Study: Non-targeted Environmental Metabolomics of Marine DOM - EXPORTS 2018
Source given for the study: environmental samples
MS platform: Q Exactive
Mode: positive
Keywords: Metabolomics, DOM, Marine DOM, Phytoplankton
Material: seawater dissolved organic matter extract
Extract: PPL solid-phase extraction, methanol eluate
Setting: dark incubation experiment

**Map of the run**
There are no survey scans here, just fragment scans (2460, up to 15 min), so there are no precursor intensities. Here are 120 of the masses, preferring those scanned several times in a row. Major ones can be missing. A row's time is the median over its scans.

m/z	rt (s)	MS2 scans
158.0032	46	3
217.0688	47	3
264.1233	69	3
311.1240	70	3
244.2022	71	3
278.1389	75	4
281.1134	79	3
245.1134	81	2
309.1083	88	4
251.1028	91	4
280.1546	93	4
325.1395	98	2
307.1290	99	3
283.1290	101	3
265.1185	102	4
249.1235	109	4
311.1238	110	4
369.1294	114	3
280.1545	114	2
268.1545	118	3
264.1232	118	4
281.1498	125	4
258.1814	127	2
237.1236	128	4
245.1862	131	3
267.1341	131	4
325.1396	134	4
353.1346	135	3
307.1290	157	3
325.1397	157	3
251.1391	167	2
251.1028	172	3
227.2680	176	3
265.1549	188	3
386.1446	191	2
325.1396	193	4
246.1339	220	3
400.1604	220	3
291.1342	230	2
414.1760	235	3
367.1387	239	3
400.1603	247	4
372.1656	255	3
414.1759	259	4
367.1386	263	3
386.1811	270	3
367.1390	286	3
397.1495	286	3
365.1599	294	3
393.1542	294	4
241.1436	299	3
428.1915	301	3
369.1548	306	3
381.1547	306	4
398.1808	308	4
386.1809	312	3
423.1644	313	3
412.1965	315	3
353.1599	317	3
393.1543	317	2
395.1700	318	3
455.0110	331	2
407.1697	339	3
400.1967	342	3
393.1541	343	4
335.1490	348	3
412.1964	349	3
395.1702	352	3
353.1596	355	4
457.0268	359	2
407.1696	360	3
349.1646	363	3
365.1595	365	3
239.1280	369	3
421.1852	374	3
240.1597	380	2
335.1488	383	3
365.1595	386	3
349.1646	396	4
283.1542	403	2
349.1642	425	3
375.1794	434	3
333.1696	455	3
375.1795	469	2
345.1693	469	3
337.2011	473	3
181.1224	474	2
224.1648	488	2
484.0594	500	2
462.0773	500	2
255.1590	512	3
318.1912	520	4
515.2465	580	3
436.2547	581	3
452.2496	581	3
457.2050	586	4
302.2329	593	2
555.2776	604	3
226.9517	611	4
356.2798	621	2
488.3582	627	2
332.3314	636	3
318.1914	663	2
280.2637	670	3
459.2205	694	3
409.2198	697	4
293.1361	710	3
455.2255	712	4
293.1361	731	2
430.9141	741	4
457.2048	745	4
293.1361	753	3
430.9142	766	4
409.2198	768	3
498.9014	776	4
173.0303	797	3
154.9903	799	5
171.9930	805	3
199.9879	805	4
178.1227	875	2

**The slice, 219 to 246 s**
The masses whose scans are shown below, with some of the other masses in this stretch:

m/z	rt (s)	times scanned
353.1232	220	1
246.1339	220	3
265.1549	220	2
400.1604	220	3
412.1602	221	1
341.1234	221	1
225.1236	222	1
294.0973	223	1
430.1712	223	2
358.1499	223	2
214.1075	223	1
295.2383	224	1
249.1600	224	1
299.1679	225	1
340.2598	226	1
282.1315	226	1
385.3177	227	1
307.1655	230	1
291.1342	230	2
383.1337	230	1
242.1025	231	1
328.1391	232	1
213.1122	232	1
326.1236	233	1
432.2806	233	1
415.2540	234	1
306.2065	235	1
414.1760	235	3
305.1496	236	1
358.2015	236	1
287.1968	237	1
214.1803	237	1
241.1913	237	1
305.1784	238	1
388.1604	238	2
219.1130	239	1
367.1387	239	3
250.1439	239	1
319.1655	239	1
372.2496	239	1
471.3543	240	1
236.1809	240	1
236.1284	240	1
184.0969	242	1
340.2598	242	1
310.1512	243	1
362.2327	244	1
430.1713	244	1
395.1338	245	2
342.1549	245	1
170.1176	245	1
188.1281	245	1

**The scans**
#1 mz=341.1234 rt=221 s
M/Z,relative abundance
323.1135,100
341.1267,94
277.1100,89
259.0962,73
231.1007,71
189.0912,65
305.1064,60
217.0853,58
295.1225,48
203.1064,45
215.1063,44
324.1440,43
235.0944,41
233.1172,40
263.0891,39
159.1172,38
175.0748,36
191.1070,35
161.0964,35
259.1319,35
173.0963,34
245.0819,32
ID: C16H21O8+; most likely C16H20O8 as [M+H]+. No structure assigned. Confidence 0.93.
Peak assignments: 159.1172: C12H15+ (C4H6O8 lost) | 161.0964: C11H13O+ (C5H8O7 lost) | 173.0963: C12H13O+ (C4H8O7 lost) | 175.0748: C11H11O2+ (C5H10O6 lost) | 189.0912: C12H13O2+ (C4H8O6 lost) | 191.1070: C12H15O2+ (C4H6O6 lost) | 203.1064: C13H15O2+ (C3H6O6 lost) | 215.1063: C14H15O2+ (C2H6O6 lost) | 217.0853: C13H13O3+ (C3H8O5 lost) | 233.1172: C14H17O3+ (C2H4O5 lost) | 245.0819: C14H13O4+ | 259.0962: C15H15O4+ | 323.1135: C16H19O7+ (H2O lost) | 341.1267: precursor

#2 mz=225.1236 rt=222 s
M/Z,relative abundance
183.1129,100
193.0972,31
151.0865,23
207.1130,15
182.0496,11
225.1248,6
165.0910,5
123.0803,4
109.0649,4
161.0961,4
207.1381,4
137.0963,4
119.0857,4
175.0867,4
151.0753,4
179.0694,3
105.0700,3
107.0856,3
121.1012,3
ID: The ion is C11H17N2O3+. Confidence 1.00.
Peak assignments: 109.0649: C7H9O+ (C4H8N2O2 lost) | 151.0865: C8H11N2O+ (C3H6O2 lost) | 165.0910: C10H13O2+ (CH4N2O lost) | 183.1129: C9H15N2O2+ (C2H2O lost) | 193.0972: C10H13N2O2+ (CH4O lost) | 207.1130: C11H15N2O2+ (H2O lost) | 225.1248: precursor

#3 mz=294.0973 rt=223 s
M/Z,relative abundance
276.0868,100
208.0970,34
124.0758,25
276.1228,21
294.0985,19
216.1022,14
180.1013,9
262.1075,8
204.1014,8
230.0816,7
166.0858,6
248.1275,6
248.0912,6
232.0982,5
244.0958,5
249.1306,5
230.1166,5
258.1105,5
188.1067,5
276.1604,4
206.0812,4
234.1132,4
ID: C14H16NO6+; most likely C14H15NO6 as [M+H]+. No structure assigned. Confidence 0.71.
Peak assignments: 124.0758: C7H10NO+ (C7H6O5 lost) | 166.0858: C9H12NO2+ (C5H4O4 lost) | 180.1013: C10H14NO2+ (C4H2O4 lost) | 188.1067: C12H14NO+ (C2H2O5 lost) | 204.1014: C12H14NO2+ (C2H2O4 lost) | 206.0812: C11H12NO3+ (C3H4O3 lost) | 208.0970: C11H14NO3+ (C3H2O3 lost) | 216.1022: C13H14NO2+ (CH2O4 lost) | 230.0816: C13H12NO3+ (CH2O2 + H2O lost) | 248.0912: C13H14NO4+ (CH2O2 lost) | 276.0868: C14H14NO5+ (H2O lost) | 294.0985: precursor

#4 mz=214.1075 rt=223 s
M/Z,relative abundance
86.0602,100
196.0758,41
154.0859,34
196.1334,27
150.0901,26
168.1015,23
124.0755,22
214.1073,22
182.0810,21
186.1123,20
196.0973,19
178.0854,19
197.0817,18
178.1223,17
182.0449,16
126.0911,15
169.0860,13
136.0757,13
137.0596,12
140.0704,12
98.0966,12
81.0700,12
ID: The ion is C10H16NO4+. Confidence 0.99.
Peak assignments: 81.0700: C6H9+ (C4H7NO4 lost) | 86.0602: C4H8NO+ (C6H8O3 lost) | 98.0966: C6H12N+ (C4H4O4 lost) | 124.0755: C7H10NO+ (C3H6O3 lost) | 126.0911: C7H12NO+ (C3H4O3 lost) | 136.0757: C8H10NO+ (C2H6O3 lost) | 137.0596: C8H9O2+ (C2H7NO2 lost) | 140.0704: C7H10NO2+ (C3H6O2 lost) | 154.0859: C8H12NO2+ (C2H4O2 lost) | 168.1015: C9H14NO2+ (CH2O2 lost) | 169.0860: C9H13O3+ (CH3NO lost) | 182.0810: C9H12NO3+ (CH4O lost) | 186.1123: C9H16NO3+ (CO lost) | 196.0973: C10H14NO3+ (H2O lost) | 214.1073: precursor

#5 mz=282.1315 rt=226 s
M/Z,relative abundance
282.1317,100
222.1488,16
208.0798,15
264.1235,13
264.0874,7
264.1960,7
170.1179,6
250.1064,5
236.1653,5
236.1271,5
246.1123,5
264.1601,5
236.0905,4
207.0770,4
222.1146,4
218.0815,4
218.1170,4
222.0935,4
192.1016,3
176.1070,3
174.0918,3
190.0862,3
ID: The ion is C12H21NNaO5+. Another ion of the same compound would help confirm this.

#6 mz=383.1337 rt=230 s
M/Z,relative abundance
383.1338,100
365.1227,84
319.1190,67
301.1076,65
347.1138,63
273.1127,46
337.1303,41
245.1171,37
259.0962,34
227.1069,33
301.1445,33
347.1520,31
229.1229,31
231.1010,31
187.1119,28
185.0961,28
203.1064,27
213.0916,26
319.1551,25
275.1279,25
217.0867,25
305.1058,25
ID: C18H23O9+; most likely C18H22O9 as [M+H]+. No structure assigned. Confidence 0.93.
Peak assignments: 185.0961: C13H13O+ (C5H10O8 lost) | 187.1119: C13H15O+ (C5H8O8 lost) | 203.1064: C13H15O2+ (C5H8O7 lost) | 213.0916: C14H13O2+ (C4H10O7 lost) | 217.0867: C13H13O3+ (C5H10O6 lost) | 227.1069: C15H15O2+ (C3H8O7 lost) | 229.1229: C15H17O2+ (C3H6O7 lost) | 231.1010: C14H15O3+ (C4H8O6 lost) | 245.1171: C15H17O3+ (C3H6O6 lost) | 259.0962: C15H15O4+ (C3H8O5 lost) | 273.1127: C16H17O4+ (C2H6O5 lost) | 275.1279: C16H19O4+ (C2H4O5 lost) | 301.1076: C17H17O5+ | 347.1138: C18H19O7+ (2 H2O lost) | 365.1227: C18H21O8+ (H2O lost) | 383.1338: precursor

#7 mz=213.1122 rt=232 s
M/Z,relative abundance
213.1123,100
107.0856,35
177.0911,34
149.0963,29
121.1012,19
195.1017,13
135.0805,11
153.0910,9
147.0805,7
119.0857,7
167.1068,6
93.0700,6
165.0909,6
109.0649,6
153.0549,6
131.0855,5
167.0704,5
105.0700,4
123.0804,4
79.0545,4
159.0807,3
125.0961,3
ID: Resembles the [M+H]+ spectrum of 7,8-dihydroxy-3,5,7-trimethyl-8,8a-dihydro-1H-isochromen-6(7H)-one (CC1=CC2=C(C)C(=O)C(C)(O)C(O)C2CO1, m/z 225.1121); the precursor differs by -C. So [M+H]+ of C11H16O4. The link is tentative.
Peak assignments: 79.0545: C6H7+ (C5H10O4 lost) | 93.0700: C7H9+ (C4H8O4 lost) | 105.0700: C8H9+ (C3H8O4 lost) | 107.0856: C8H11+ (C3H6O4 lost) | 109.0649: C7H9O+ (C4H8O3 lost) | 119.0857: C9H11+ (C2H6O4 lost) | 121.1012: C9H13+ (C2H4O4 lost) | 125.0961: C8H13O+ (C3H4O3 lost) | 131.0855: C10H11+ | 135.0805: C9H11O+ (C2H6O3 lost) | 147.0805: C10H11O+ | 149.0963: C10H13O+ (CH2O2 + H2O lost) | 153.0910: C9H13O2+ (C2H4O2 lost) | 165.0909: C10H13O2+ (CH4O2 lost) | 167.1068: C10H15O2+ (CH2O2 lost) | 177.0911: C11H13O2+ (2 H2O lost) | 195.1017: C11H15O3+ (H2O lost) | 213.1123: precursor

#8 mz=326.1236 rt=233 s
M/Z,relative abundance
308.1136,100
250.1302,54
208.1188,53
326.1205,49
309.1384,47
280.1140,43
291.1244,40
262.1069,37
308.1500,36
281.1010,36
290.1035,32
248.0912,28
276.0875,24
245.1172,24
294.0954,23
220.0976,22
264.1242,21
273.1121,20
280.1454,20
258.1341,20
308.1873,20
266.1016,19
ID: C15H20NO7+; most likely C15H19NO7 as [M+H]+. No structure assigned.

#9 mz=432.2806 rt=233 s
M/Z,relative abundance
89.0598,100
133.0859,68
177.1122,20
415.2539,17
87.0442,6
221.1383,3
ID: Likely Nonaethylene glycol, OCCOCCOCCOCCOCCOCCOCCOCCOCCO (C18H38O10, [M+NH4]+). Confidence 0.88.
Chance of each structure for C18H38O10 [M+NH4]+: 0.88 Nonaethylene glycol, OCCOCCOCCOCCOCCOCCOCCOCCOCCO | 0.12 something else
Peak assignments: 87.0442: C4H7O2+ | 89.0598: C4H9O2+ | 133.0859: C6H13O3+ | 177.1122: C8H17O4+ | 415.2539: C18H39O10+ (NH3 lost)

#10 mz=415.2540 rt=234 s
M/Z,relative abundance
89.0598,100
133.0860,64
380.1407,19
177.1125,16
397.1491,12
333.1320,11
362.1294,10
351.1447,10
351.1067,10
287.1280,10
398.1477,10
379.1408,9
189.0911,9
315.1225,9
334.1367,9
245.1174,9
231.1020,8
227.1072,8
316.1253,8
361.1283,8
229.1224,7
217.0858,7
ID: Elutes with scan 9, and the two masses fit one molecule, C18H38O10, as [M+NH4]+ there and [M+H]+ here. Likely Nonaethylene glycol, OCCOCCOCCOCCOCCOCCOCCOCCOCCO (C18H38O10, [M+H]+). Confidence 0.83.
Chance of each structure for C18H38O10 [M+H]+: 0.83 Nonaethylene glycol, OCCOCCOCCOCCOCCOCCOCCOCCOCCO | 0.17 something else
Peak assignments: 89.0598: C4H9O2+ | 133.0860: C6H13O3+ | 177.1125: C8H17O4+ | 189.0911: C12H13O2+ | 217.0858: C13H13O3+ | 227.1072: C15H15O2+

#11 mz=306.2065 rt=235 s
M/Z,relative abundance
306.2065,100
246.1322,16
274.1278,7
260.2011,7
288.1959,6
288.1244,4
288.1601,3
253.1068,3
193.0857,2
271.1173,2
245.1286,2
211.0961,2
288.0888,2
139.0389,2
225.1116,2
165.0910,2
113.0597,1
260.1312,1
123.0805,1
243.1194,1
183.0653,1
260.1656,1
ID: C18H28NO3+; most likely C18H27NO3 as [M+H]+. No structure assigned.

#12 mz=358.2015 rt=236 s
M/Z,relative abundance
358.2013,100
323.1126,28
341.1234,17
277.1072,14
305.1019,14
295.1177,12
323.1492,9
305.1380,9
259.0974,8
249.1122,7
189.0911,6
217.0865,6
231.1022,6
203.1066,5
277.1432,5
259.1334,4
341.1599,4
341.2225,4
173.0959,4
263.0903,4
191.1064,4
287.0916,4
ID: Formula: undetermined. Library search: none.

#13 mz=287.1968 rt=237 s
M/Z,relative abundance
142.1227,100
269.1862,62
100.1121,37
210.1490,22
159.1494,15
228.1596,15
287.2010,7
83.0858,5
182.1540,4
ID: C14H27N2O4+; most likely C14H26N2O4 as [M+H]+. No structure assigned. Confidence 0.95.
Chance of each structure for C14H26N2O4 [M+H]+: 0.17 CC(=O)NCCCCCCNC(=O)CCCCC(=O)O (in silico) | 0.83 something else
Peak assignments: 83.0858: C6H11+ | 100.1121: C6H14N+ (C8H13NO4 lost) | 142.1227: C8H16NO+ (C6H11NO3 lost) | 159.1494: C8H19N2O+ (C6H8O3 lost) | 182.1540: C11H20NO+ (C3H7NO3 lost) | 210.1490: C12H20NO2+ (C2H7NO2 lost) | 228.1596: C12H22NO3+ (C2H5NO lost) | 269.1862: C14H25N2O3+ (H2O lost)

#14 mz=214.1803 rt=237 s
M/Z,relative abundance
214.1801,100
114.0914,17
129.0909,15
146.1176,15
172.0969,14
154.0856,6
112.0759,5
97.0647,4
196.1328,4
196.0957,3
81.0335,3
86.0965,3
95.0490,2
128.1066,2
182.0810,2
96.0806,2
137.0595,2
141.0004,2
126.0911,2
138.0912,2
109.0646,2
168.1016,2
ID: C12H24NO2+; most likely C12H23NO2 as [M+H]+. No structure assigned. Confidence 0.95. Likely class: Fatty Acyls.
Chance of each structure for C12H23NO2 [M+H]+: 0.19 COC(=O)CCCCCNC1CCCC1 (in silico) | 0.81 something else
Peak assignments: 81.0335: C5H5O+ | 86.0965: C5H12N+ (C7H12O2 lost) | 95.0490: C6H7O+ | 96.0806: C6H10N+ (C6H14O2 lost) | 97.0647: C6H9O+ (C6H15NO lost) | 109.0646: C7H9O+ | 112.0759: C6H10NO+ (C6H14O lost) | 114.0914: C6H12NO+ (C6H12O lost) | 126.0911: C7H12NO+ (C5H12O lost) | 128.1066: C7H14NO+ (C5H10O lost) | 129.0909: C7H13O2+ (C5H11N lost) | 146.1176: C7H16NO2+ (C5H8 lost) | 214.1801: precursor

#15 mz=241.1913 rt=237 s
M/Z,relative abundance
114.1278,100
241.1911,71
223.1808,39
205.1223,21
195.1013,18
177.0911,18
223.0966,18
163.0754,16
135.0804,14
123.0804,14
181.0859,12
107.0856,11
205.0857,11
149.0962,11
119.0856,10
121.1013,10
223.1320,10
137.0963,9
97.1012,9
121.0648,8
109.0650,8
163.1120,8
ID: The ion is C13H25N2O2+. This scan alone may not settle the call. Confidence 0.95.
Chance of each structure for C13H24N2O2 [M+H]+: 0.11 O=C1CCCCC(=O)NCCCCCCCN1 (in silico) | 0.89 something else
Peak assignments: 97.1012: C7H13+ (C6H12N2O2 lost) | 107.0856: C8H11+ (C5H14N2O2 lost) | 109.0650: C7H9O+ (C6H16N2O lost) | 114.1278: C7H16N+ (C6H9NO2 lost) | 119.0856: C9H11+ | 121.0648: C8H9O+ | 121.1013: C9H13+ (C4H12N2O2 lost) | 137.0963: C9H13O+ (C4H12N2O lost) | 149.0962: C10H13O+ | 163.1120: C11H15O+ | 223.1808: C13H23N2O+ (H2O lost) | 241.1911: precursor

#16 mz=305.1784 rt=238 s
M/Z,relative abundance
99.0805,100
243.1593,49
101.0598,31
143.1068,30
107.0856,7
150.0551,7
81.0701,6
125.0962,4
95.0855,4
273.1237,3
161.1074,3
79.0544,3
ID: Candidate ion formulas, none certain: C15H29O4S+, score 0.59. The first would be C15H28O4S as [M+H]+. Under C15H29O4S+: fragments: 243.1593 C13H23O4+, 143.1068 C8H15O2+, 107.0856 C8H11+, 101.0598 C5H9O2+, 99.0805 C6H11O+, 81.0701 C6H9+. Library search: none.

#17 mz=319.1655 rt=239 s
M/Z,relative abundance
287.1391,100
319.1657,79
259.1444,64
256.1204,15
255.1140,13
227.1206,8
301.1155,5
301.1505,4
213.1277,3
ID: C17H23N2O4+; most likely C17H22N2O4 as [M+H]+. No structure assigned. Confidence 0.76.
Peak assignments: 256.1204: C15H16N2O2+• | 259.1444: C15H19N2O2+ (C2H4O2 lost) | 287.1391: C16H19N2O3+ (CH4O lost) | 319.1657: precursor

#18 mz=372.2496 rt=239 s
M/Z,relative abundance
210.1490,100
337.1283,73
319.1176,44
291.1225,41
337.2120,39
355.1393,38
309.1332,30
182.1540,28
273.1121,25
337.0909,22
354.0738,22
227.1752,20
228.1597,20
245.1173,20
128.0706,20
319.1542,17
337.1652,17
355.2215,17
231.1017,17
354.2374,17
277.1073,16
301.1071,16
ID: The ion is C18H34N3O5+. This scan alone may not settle the call. Much of the strong signal is not assigned to this ion.

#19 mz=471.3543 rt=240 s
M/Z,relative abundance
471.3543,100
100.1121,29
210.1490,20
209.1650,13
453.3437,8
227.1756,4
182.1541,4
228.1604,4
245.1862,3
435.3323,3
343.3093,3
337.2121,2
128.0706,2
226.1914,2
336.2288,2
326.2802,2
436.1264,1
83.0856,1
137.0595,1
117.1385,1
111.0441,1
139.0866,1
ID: [M+H]+ of C24H46N4O5; a weak lead is NCCCCCCNC(=O)CCCCC(=O)NCCCCCCNC(=O)CCCCC(=O)O or something close to it. Confidence 0.52.
Chance of each structure for C24H46N4O5 [M+H]+: 0.40 NCCCCCCNC(=O)CCCCC(=O)NCCCCCCNC(=O)CCCCC(=O)O | 0.60 something else
Peak assignments: 83.0856: C6H11+ | 100.1121: C6H14N+ | 111.0441: C6H7O2+ | 117.1385: C6H17N2+ | 128.0706: C6H10NO2+ | 137.0595: C8H9O2+ | 182.1541: C11H20NO+ | 209.1650: C12H21N2O+ | 210.1490: C12H20NO2+ | 226.1914: C12H24N3O+ | 227.1756: C12H23N2O2+ | 228.1604: C12H22NO3+ | 245.1862: C12H25N2O3+ | 326.2802: C18H36N3O2+ (C6H11NO3 lost) | 435.3323: C24H43N4O3+ (2 H2O lost) | 453.3437: C24H45N4O4+ (H2O lost) | 471.3543: precursor

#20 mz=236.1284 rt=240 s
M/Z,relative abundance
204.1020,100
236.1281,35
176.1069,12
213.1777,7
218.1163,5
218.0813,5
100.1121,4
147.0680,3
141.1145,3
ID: C13H18NO3+; most likely C13H17NO3 as [M+H]+. No structure assigned. Confidence 0.87.
Peak assignments: 100.1121: C6H14N+ (C7H4O3 lost) | 176.1069: C11H14NO+ (C2H4O2 lost) | 204.1020: C12H14NO2+ (CH4O lost) | 236.1281: precursor

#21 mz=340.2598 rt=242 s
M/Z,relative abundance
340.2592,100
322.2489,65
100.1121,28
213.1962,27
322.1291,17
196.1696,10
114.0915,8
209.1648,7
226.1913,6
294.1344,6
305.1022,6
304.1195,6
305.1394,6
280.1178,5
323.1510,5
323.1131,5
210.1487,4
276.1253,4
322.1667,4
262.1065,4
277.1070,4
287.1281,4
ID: C18H34N3O3+; most likely C18H33N3O3 as [M+H]+. No structure assigned. Confidence 0.90.
Chance of each structure for C18H33N3O3 [M+H]+: 0.17 O=C1CCCCCNC(=O)CCCCC(=O)NCCCCCCN1 (in silico) | 0.12 O=C1CCCCCNC(=O)CCCCCNC(=O)CCCCCN1 | 0.71 something else
Peak assignments: 100.1121: C6H14N+ | 114.0915: C6H12NO+ | 196.1696: C12H22NO+ (C6H12N2O2 lost) | 209.1648: C12H21N2O+ (C6H13NO2 lost) | 210.1487: C12H20NO2+ (C6H14N2O lost) | 213.1962: C12H25N2O+ (C6H9NO2 lost) | 226.1913: C12H24N3O+ (C6H10O2 lost) | 322.2489: C18H32N3O2+ (H2O lost) | 340.2592: precursor

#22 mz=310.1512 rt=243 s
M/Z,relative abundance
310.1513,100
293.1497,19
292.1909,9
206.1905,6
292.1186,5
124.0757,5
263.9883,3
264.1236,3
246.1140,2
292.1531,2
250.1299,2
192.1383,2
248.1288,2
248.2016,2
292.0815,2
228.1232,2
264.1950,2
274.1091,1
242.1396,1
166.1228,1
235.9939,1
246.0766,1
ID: Mass differences fit C2H4O2 to 250.1299. By mass alone: 166.1228 C10H16NO+, 124.0757 C7H10NO+. Formula: undetermined. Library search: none.

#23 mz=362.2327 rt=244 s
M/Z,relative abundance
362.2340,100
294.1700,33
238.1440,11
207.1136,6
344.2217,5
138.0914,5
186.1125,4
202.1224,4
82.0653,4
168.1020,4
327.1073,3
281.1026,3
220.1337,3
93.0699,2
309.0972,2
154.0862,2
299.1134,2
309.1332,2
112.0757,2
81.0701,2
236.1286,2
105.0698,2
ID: C21H32NO4+; most likely C21H31NO4 as [M+H]+. No structure assigned. Confidence 0.80.
Peak assignments: 81.0701: C6H9+ | 82.0653: C5H8N+ | 93.0699: C7H9+ | 105.0698: C8H9+ | 112.0757: C6H10NO+ | 138.0914: C8H12NO+ | 154.0862: C8H12NO2+ | 168.1020: C9H14NO2+ (C12H18O2 lost) | 186.1125: C9H16NO3+ (C12H16O lost) | 202.1224: C13H16NO+ (C8H16O3 lost) | 220.1337: C13H18NO2+ (C8H14O2 lost) | 236.1286: C13H18NO3+ (C8H14O lost) | 238.1440: C13H20NO3+ (C8H12O lost) | 294.1700: C16H24NO4+ (C5H8 lost) | 344.2217: C21H30NO3+ (H2O lost) | 362.2340: precursor

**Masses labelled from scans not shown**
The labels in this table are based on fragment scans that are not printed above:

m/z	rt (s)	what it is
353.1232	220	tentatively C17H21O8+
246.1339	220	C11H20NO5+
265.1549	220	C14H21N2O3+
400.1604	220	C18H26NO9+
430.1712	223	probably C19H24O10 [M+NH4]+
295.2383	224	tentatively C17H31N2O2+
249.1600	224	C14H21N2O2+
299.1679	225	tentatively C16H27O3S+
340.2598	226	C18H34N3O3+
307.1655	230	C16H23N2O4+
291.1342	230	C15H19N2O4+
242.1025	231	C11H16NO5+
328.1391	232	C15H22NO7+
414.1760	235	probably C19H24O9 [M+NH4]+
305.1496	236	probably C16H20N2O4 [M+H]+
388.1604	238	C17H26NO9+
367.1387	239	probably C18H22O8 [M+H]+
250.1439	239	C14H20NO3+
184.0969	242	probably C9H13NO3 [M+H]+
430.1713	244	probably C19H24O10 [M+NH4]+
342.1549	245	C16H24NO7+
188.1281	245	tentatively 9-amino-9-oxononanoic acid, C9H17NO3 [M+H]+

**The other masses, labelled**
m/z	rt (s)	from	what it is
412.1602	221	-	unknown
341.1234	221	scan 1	probably C16H20O8 [M+H]+
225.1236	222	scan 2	C11H17N2O3+
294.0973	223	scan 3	probably C14H15NO6 [M+H]+
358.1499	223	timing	probably [M+NH4]+ of the molecule that gives 341.1234 (C16H20O8)
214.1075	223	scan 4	C10H16NO4+
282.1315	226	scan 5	probably C12H21NNaO5+
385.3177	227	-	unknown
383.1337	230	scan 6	probably C18H22O9 [M+H]+
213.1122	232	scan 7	probably C11H16O4 [M+H]+
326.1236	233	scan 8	probably C15H19NO7 [M+H]+
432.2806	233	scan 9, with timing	probably [M+NH4]+ of the molecule that gives 415.2540 (likely Nonaethylene glycol), usually a lab contaminant
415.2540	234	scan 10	likely Nonaethylene glycol, C18H38O10 [M+H]+, usually a lab contaminant
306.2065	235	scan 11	probably C18H27NO3 [M+H]+
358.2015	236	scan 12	unknown
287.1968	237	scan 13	probably C14H26N2O4 [M+H]+
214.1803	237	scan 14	probably C12H23NO2 [M+H]+
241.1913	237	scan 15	probably C13H25N2O2+
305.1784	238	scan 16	unknown
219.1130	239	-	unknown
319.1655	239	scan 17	probably C17H22N2O4 [M+H]+
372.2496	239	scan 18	probably C18H34N3O5+ (the spectrum may be mixed)
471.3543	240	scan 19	tentatively NCCCCCCNC(=O)CCCCC(=O)NCCCCCCNC(=O)CCCCC(=O)O or an isomer, C24H46N4O5 [M+H]+, usually a lab contaminant
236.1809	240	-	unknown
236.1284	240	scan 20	probably C13H17NO3 [M+H]+
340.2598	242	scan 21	probably C18H33N3O3 [M+H]+
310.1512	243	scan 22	unknown
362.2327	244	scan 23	probably C21H31NO4 [M+H]+
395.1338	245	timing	probably [M+H-H2O]+ of the molecule that gives 430.1713 (C19H24O10)
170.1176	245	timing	probably [M+H-H2O]+ of the molecule that gives 188.1281 (tentatively 9-amino-9-oxononanoic acid)

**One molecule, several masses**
- At 221 s, 2 masses probably come from one molecule, C16H20O8: 341.1234 [M+H]+ and 358.1499 [M+NH4]+.
- At 234 s, 2 masses probably come from one molecule, likely Nonaethylene glycol (C18H38O10), usually a lab contaminant: 415.2540 [M+H]+ and 432.2806 [M+NH4]+.
- At 244 s, 2 masses probably come from one molecule, C19H24O10: 430.1713 [M+NH4]+ and 395.1338 [M+H-H2O]+.
- At 245 s, 2 masses probably come from one molecule, tentatively 9-amino-9-oxononanoic acid (C9H17NO3): 188.1281 [M+H]+ and 170.1176 [M+H-H2O]+.